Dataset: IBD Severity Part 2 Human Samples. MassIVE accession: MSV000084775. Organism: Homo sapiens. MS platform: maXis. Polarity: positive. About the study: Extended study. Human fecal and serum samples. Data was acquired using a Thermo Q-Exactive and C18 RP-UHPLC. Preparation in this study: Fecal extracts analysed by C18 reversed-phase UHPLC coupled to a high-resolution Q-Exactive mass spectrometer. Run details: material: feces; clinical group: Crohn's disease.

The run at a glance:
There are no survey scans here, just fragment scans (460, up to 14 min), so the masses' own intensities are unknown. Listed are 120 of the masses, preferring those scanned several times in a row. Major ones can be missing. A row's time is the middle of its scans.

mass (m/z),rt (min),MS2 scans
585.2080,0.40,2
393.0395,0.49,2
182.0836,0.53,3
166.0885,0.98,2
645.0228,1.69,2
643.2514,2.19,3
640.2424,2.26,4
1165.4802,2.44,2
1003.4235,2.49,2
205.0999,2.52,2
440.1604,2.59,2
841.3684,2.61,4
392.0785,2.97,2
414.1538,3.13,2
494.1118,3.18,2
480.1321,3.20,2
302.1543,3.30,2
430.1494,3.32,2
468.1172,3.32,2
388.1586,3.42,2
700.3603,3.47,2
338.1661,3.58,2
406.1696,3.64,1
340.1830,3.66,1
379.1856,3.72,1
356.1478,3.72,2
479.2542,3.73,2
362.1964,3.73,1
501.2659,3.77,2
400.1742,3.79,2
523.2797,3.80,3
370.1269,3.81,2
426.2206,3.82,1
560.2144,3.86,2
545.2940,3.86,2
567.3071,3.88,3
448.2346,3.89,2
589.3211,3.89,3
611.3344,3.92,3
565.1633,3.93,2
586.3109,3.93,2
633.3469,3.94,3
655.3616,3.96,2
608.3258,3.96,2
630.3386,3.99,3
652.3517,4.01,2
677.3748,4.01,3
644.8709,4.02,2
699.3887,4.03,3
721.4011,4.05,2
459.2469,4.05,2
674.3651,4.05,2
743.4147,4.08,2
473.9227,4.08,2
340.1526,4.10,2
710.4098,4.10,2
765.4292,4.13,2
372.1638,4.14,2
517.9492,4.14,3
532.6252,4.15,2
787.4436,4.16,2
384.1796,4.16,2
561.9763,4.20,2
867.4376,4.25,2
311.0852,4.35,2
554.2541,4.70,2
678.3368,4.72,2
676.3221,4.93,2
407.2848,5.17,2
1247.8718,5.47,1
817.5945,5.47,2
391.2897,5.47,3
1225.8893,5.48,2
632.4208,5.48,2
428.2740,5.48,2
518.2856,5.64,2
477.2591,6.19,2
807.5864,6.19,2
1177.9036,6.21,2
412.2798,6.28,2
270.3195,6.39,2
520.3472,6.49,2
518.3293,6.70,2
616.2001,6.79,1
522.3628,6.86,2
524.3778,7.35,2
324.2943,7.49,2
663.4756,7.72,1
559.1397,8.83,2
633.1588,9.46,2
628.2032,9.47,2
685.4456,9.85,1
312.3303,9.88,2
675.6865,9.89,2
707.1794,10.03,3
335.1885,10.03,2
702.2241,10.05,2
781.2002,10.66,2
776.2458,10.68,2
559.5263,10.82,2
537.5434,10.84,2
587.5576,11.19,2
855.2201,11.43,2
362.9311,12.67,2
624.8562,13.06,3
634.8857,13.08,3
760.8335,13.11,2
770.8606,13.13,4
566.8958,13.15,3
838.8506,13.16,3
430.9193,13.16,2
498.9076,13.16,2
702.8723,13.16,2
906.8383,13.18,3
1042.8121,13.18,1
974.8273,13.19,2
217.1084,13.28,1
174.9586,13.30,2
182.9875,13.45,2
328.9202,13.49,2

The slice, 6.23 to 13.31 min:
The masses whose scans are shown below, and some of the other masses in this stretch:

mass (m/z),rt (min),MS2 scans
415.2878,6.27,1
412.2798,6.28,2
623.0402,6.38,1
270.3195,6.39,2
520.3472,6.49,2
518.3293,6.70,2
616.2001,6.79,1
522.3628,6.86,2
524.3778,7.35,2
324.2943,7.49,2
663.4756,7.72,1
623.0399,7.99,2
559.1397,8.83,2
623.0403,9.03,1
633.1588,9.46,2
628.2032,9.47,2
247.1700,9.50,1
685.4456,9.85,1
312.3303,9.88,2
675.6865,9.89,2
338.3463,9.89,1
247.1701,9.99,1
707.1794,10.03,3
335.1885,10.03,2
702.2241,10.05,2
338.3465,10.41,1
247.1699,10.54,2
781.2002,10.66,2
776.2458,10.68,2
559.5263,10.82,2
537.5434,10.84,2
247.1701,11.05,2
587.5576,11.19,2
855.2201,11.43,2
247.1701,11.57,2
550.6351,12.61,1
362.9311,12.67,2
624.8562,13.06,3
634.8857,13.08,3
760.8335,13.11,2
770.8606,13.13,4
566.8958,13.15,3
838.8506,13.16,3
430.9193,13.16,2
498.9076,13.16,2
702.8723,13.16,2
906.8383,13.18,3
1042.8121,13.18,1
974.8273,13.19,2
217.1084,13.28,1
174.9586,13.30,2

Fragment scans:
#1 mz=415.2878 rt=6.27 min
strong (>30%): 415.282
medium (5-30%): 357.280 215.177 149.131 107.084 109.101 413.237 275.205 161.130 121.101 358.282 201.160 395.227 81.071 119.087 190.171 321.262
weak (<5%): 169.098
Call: [M+Na]+ of C24H40O4; probably ChenoDeoxyCholic acid, CC(CCC(=O)O)C1CCC2C3C(O)CC4CC(O)CCC4(C)C3CCC12C or a near isomer. (p = 0.80). Likely class: Steroids and steroid derivatives. This scan alone may not settle the call.
Peaks: 415.282 precursor; 357.280 C24H37O2+; 149.131 C11H17+; 121.101 C9H13+; 109.101 C8H13+; 81.071 C6H9+

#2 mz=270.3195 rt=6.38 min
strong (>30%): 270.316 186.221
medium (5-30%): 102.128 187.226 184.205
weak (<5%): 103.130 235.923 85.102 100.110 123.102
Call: Composition C18H40N+; not identified further. This scan alone may not settle the call. (p = 0.94).
Peaks: 270.316 precursor; 186.221 C12H28N+ (loss of C6H12); 184.205 C12H26N+ (loss of C6H14); 102.128 C6H16N+; 100.110 C6H14N+; 85.102 C6H13+

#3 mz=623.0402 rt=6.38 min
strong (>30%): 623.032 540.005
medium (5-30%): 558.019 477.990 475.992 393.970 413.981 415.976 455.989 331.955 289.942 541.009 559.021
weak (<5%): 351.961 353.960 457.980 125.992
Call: Likely inorganic or metal-containing ion. This scan alone may not settle the call. (p = 0.76)

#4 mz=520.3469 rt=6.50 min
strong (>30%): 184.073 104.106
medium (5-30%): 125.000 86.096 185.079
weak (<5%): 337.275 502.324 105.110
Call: Ion C26H51NO7P+, likely [M+H]+ of C26H50NO7P; structure open. (p = 0.97). Likely class: Glycerophospholipids.
Peaks: 125.000 C2H6O4P+; 104.106 C5H14NO+; 86.096 C5H12N+

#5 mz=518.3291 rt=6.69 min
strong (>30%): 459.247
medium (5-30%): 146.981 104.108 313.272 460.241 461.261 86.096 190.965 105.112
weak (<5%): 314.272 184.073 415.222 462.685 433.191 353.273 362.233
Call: Probably LPC 16:0, C24H50NO7P, as [M+Na]+. (p = 0.70).
Peaks: 461.261 C21H43NaO7P+ (loss of C3H7N); 460.241 C20H40NNaO7P+ (loss of C4H10); 459.247 C21H41NaO7P+ (loss of C3H9N); 415.222 C19H37NaO6P+; 313.272 C19H37O3+; 146.981 C2H5NaO4P+; 104.108 C5H14NO+; 86.096 C5H12N+

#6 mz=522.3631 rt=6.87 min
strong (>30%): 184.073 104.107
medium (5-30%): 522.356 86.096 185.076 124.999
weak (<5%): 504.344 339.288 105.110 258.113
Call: Composition C26H53NO7P+; not identified further. (p = 1.00).
Peaks: 522.356 precursor; 124.999 C2H6O4P+; 104.107 C5H14NO+; 86.096 C5H12N+

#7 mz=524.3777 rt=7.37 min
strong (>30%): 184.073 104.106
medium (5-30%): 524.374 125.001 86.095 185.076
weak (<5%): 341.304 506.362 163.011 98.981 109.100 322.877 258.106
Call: Composition C26H55NO7P+; not identified further. This scan alone may not settle the call. (p = 0.98).
Peaks: 524.374 precursor; 341.304 C21H41O3+; 125.001 C2H6O4P+; 104.106 C5H14NO+; 86.095 C5H12N+

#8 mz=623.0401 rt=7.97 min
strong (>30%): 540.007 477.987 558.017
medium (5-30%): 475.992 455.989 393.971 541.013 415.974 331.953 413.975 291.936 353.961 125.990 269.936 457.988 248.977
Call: Likely inorganic or metal-containing ion. This scan alone may not settle the call. (p = 0.76)

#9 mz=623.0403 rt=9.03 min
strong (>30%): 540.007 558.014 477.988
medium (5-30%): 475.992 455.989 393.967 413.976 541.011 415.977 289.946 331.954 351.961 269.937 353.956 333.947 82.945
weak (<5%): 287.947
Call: Likely inorganic or metal-containing ion. This scan alone may not settle the call. (p = 0.77)

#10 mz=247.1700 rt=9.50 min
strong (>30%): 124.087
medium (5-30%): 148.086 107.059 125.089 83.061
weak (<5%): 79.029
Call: Ion formula probably C12H19N6+. (p = 0.74).
Peaks: 148.086 C8H10N3+ (loss of C4H9N3); 124.087 C6H10N3+; 107.059 C6H7N2+; 83.061 C4H7N2+; 79.029 C4H3N2+

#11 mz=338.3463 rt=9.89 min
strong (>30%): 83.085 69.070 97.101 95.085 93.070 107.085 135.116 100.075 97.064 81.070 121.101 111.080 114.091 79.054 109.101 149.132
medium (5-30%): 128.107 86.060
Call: Probably FA 22:1 amide, C22H43NO, as [M+H]+. (p = 0.83).
Peaks: 149.132 C11H17+; 135.116 C10H15+; 128.107 C7H14NO+; 121.101 C9H13+; 114.091 C6H12NO+; 111.080 C7H11O+; 109.101 C8H13+; 107.085 C8H11+; 100.075 C5H10NO+; 97.101 C7H13+; 97.064 C6H9O+; 95.085 C7H11+; 93.070 C7H9+; 86.060 C4H8NO+; 83.085 C6H11+; 81.070 C6H9+; 79.054 C6H7+; 69.070 C5H9+

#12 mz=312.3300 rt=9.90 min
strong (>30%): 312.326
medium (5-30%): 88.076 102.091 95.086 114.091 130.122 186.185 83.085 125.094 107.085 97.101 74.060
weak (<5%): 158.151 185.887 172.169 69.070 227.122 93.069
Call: Ion C20H42NO+, likely [M+H]+ of C20H41NO; structure open. This scan alone may not settle the call. (p = 0.87).
Chance of each structure for C20H41NO [M+H]+: 0.17 Icosanamide, CCCCCCCCCCCCCCCCCCCC(N)=O; 0.04 3,7,11,15-tetramethylhexadecanamide, CC(C)CCCC(C)CCCC(C)CCCC(C)CC(N)=O; 0.79 something else
Peaks: 312.326 precursor; 186.185 C11H24NO+; 172.169 C10H22NO+; 158.151 C9H20NO+; 130.122 C7H16NO+; 125.094 C8H13O+; 114.091 C6H12NO+; 107.085 C8H11+; 102.091 C5H12NO+; 97.101 C7H13+; 95.086 C7H11+; 93.069 C7H9+; 88.076 C4H10NO+; 83.085 C6H11+; 74.060 C3H8NO+; 69.070 C5H9+

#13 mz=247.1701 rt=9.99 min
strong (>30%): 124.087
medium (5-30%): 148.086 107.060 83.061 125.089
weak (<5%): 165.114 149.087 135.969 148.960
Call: Ion formula probably C12H19N6+. (p = 0.74).
Peaks: 165.114 C8H13N4+ (loss of C4H6N2); 148.086 C8H10N3+ (loss of C4H9N3); 124.087 C6H10N3+; 107.060 C6H7N2+; 83.061 C4H7N2+

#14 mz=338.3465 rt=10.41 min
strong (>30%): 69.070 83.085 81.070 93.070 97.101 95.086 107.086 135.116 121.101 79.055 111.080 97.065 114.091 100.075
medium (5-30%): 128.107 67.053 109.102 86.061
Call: Ion C22H44NO+, likely [M+H]+ of C22H43NO; structure open. This scan alone may not settle the call. (p = 0.71).
Peaks: 135.116 C10H15+; 128.107 C7H14NO+; 121.101 C9H13+; 114.091 C6H12NO+; 111.080 C7H11O+; 109.102 C8H13+; 107.086 C8H11+; 100.075 C5H10NO+; 97.101 C7H13+; 97.065 C6H9O+; 95.086 C7H11+; 93.070 C7H9+; 86.061 C4H8NO+; 83.085 C6H11+; 81.070 C6H9+; 79.055 C6H7+; 69.070 C5H9+; 67.053 C5H7+

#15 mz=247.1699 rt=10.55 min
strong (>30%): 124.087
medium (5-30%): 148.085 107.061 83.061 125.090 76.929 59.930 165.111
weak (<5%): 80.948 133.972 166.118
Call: Ion formula probably C12H19N6+. (p = 0.74).
Peaks: 165.111 C8H13N4+ (loss of C4H6N2); 148.085 C8H10N3+ (loss of C4H9N3); 124.087 C6H10N3+; 107.061 C6H7N2+; 83.061 C4H7N2+

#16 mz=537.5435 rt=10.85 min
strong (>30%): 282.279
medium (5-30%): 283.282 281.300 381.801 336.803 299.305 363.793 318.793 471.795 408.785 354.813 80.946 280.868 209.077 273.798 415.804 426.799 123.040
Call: Ion formula probably C34H69N2O2+. This scan alone may not settle the call. Much of the strong signal is not assigned to this ion.

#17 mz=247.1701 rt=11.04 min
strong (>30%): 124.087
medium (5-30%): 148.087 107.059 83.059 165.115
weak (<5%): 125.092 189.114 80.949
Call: Ion formula probably C12H19N6+. (p = 0.74).
Peaks: 148.087 C8H10N3+ (loss of C4H9N3); 124.087 C6H10N3+; 107.059 C6H7N2+; 83.059 C4H7N2+

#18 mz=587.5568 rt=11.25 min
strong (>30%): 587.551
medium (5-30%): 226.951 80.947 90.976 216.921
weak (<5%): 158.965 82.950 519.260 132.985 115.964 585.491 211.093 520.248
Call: Likely inorganic or metal-containing ion. (p = 0.80)

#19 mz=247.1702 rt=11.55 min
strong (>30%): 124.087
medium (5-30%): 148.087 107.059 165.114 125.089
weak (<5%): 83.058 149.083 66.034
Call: Ion formula probably C12H19N6+. (p = 0.74).
Peaks: 165.114 C8H13N4+ (loss of C4H6N2); 149.083 C7H9N4+ (loss of C5H10N2); 148.087 C8H10N3+ (loss of C4H9N3); 124.087 C6H10N3+; 107.059 C6H7N2+

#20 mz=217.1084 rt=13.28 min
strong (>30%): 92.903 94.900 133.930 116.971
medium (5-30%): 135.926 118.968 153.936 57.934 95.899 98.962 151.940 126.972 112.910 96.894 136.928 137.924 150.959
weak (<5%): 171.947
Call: Likely inorganic or metal-containing ion. (p = 0.80)

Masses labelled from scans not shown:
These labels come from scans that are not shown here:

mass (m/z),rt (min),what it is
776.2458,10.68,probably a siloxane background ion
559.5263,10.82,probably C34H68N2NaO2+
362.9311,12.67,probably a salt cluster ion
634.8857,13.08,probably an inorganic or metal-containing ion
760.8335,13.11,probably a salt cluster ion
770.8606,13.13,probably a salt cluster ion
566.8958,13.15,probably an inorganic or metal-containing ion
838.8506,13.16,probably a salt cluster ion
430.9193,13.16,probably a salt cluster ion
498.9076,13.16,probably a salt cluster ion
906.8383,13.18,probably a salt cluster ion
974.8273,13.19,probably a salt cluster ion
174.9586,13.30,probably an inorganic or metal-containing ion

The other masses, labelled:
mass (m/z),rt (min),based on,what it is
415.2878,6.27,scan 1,"likely ChenoDeoxyCholic acid or an isomer, C24H40O4 [M+Na]+"
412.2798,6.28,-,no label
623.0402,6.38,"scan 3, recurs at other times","probably an inorganic or metal-containing ion (perhaps background, or a peak's tail)"
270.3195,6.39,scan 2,probably C18H40N+
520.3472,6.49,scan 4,probably C26H50NO7P [M+H]+
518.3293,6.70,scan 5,"likely LPC 16:0, C24H50NO7P [M+Na]+"
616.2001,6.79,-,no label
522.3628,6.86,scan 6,C26H53NO7P+
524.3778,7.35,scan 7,probably C26H55NO7P+
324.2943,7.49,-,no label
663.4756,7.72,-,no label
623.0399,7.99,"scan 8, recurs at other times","probably an inorganic or metal-containing ion (perhaps background, or a peak's tail)"
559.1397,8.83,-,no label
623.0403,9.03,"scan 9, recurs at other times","probably an inorganic or metal-containing ion (perhaps background, or a peak's tail)"
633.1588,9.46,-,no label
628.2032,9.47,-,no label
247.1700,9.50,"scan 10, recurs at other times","tentatively C12H19N6+ (perhaps background, or a peak's tail)"
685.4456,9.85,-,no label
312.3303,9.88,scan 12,probably C20H41NO [M+H]+
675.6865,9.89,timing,"probably [2M+H]+ of the molecule that gives 338.3463 (likely FA 22:1 amide), usually a lab contaminant"
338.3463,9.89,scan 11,"likely FA 22:1 amide, C22H43NO [M+H]+, usually a lab contaminant"
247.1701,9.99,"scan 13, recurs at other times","tentatively C12H19N6+ (perhaps background, or a peak's tail)"
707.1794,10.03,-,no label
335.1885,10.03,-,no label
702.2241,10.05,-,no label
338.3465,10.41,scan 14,probably C22H43NO [M+H]+
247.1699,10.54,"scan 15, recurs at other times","tentatively C12H19N6+ (perhaps background, or a peak's tail)"
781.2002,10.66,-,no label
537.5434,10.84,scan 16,tentatively C34H69N2O2+ (the spectrum may be mixed)
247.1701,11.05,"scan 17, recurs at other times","tentatively C12H19N6+ (perhaps background, or a peak's tail)"
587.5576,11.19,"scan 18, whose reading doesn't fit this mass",no label
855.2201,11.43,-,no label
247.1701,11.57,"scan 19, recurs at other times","tentatively C12H19N6+ (perhaps background, or a peak's tail)"
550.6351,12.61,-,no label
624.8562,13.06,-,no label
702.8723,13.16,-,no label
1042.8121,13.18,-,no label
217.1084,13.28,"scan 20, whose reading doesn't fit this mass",no label

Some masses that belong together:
- At 9.89 min, 2 masses probably come from one molecule, likely FA 22:1 amide (C22H43NO), usually a lab contaminant: 338.3463 [M+H]+ and 675.6865 [2M+H]+.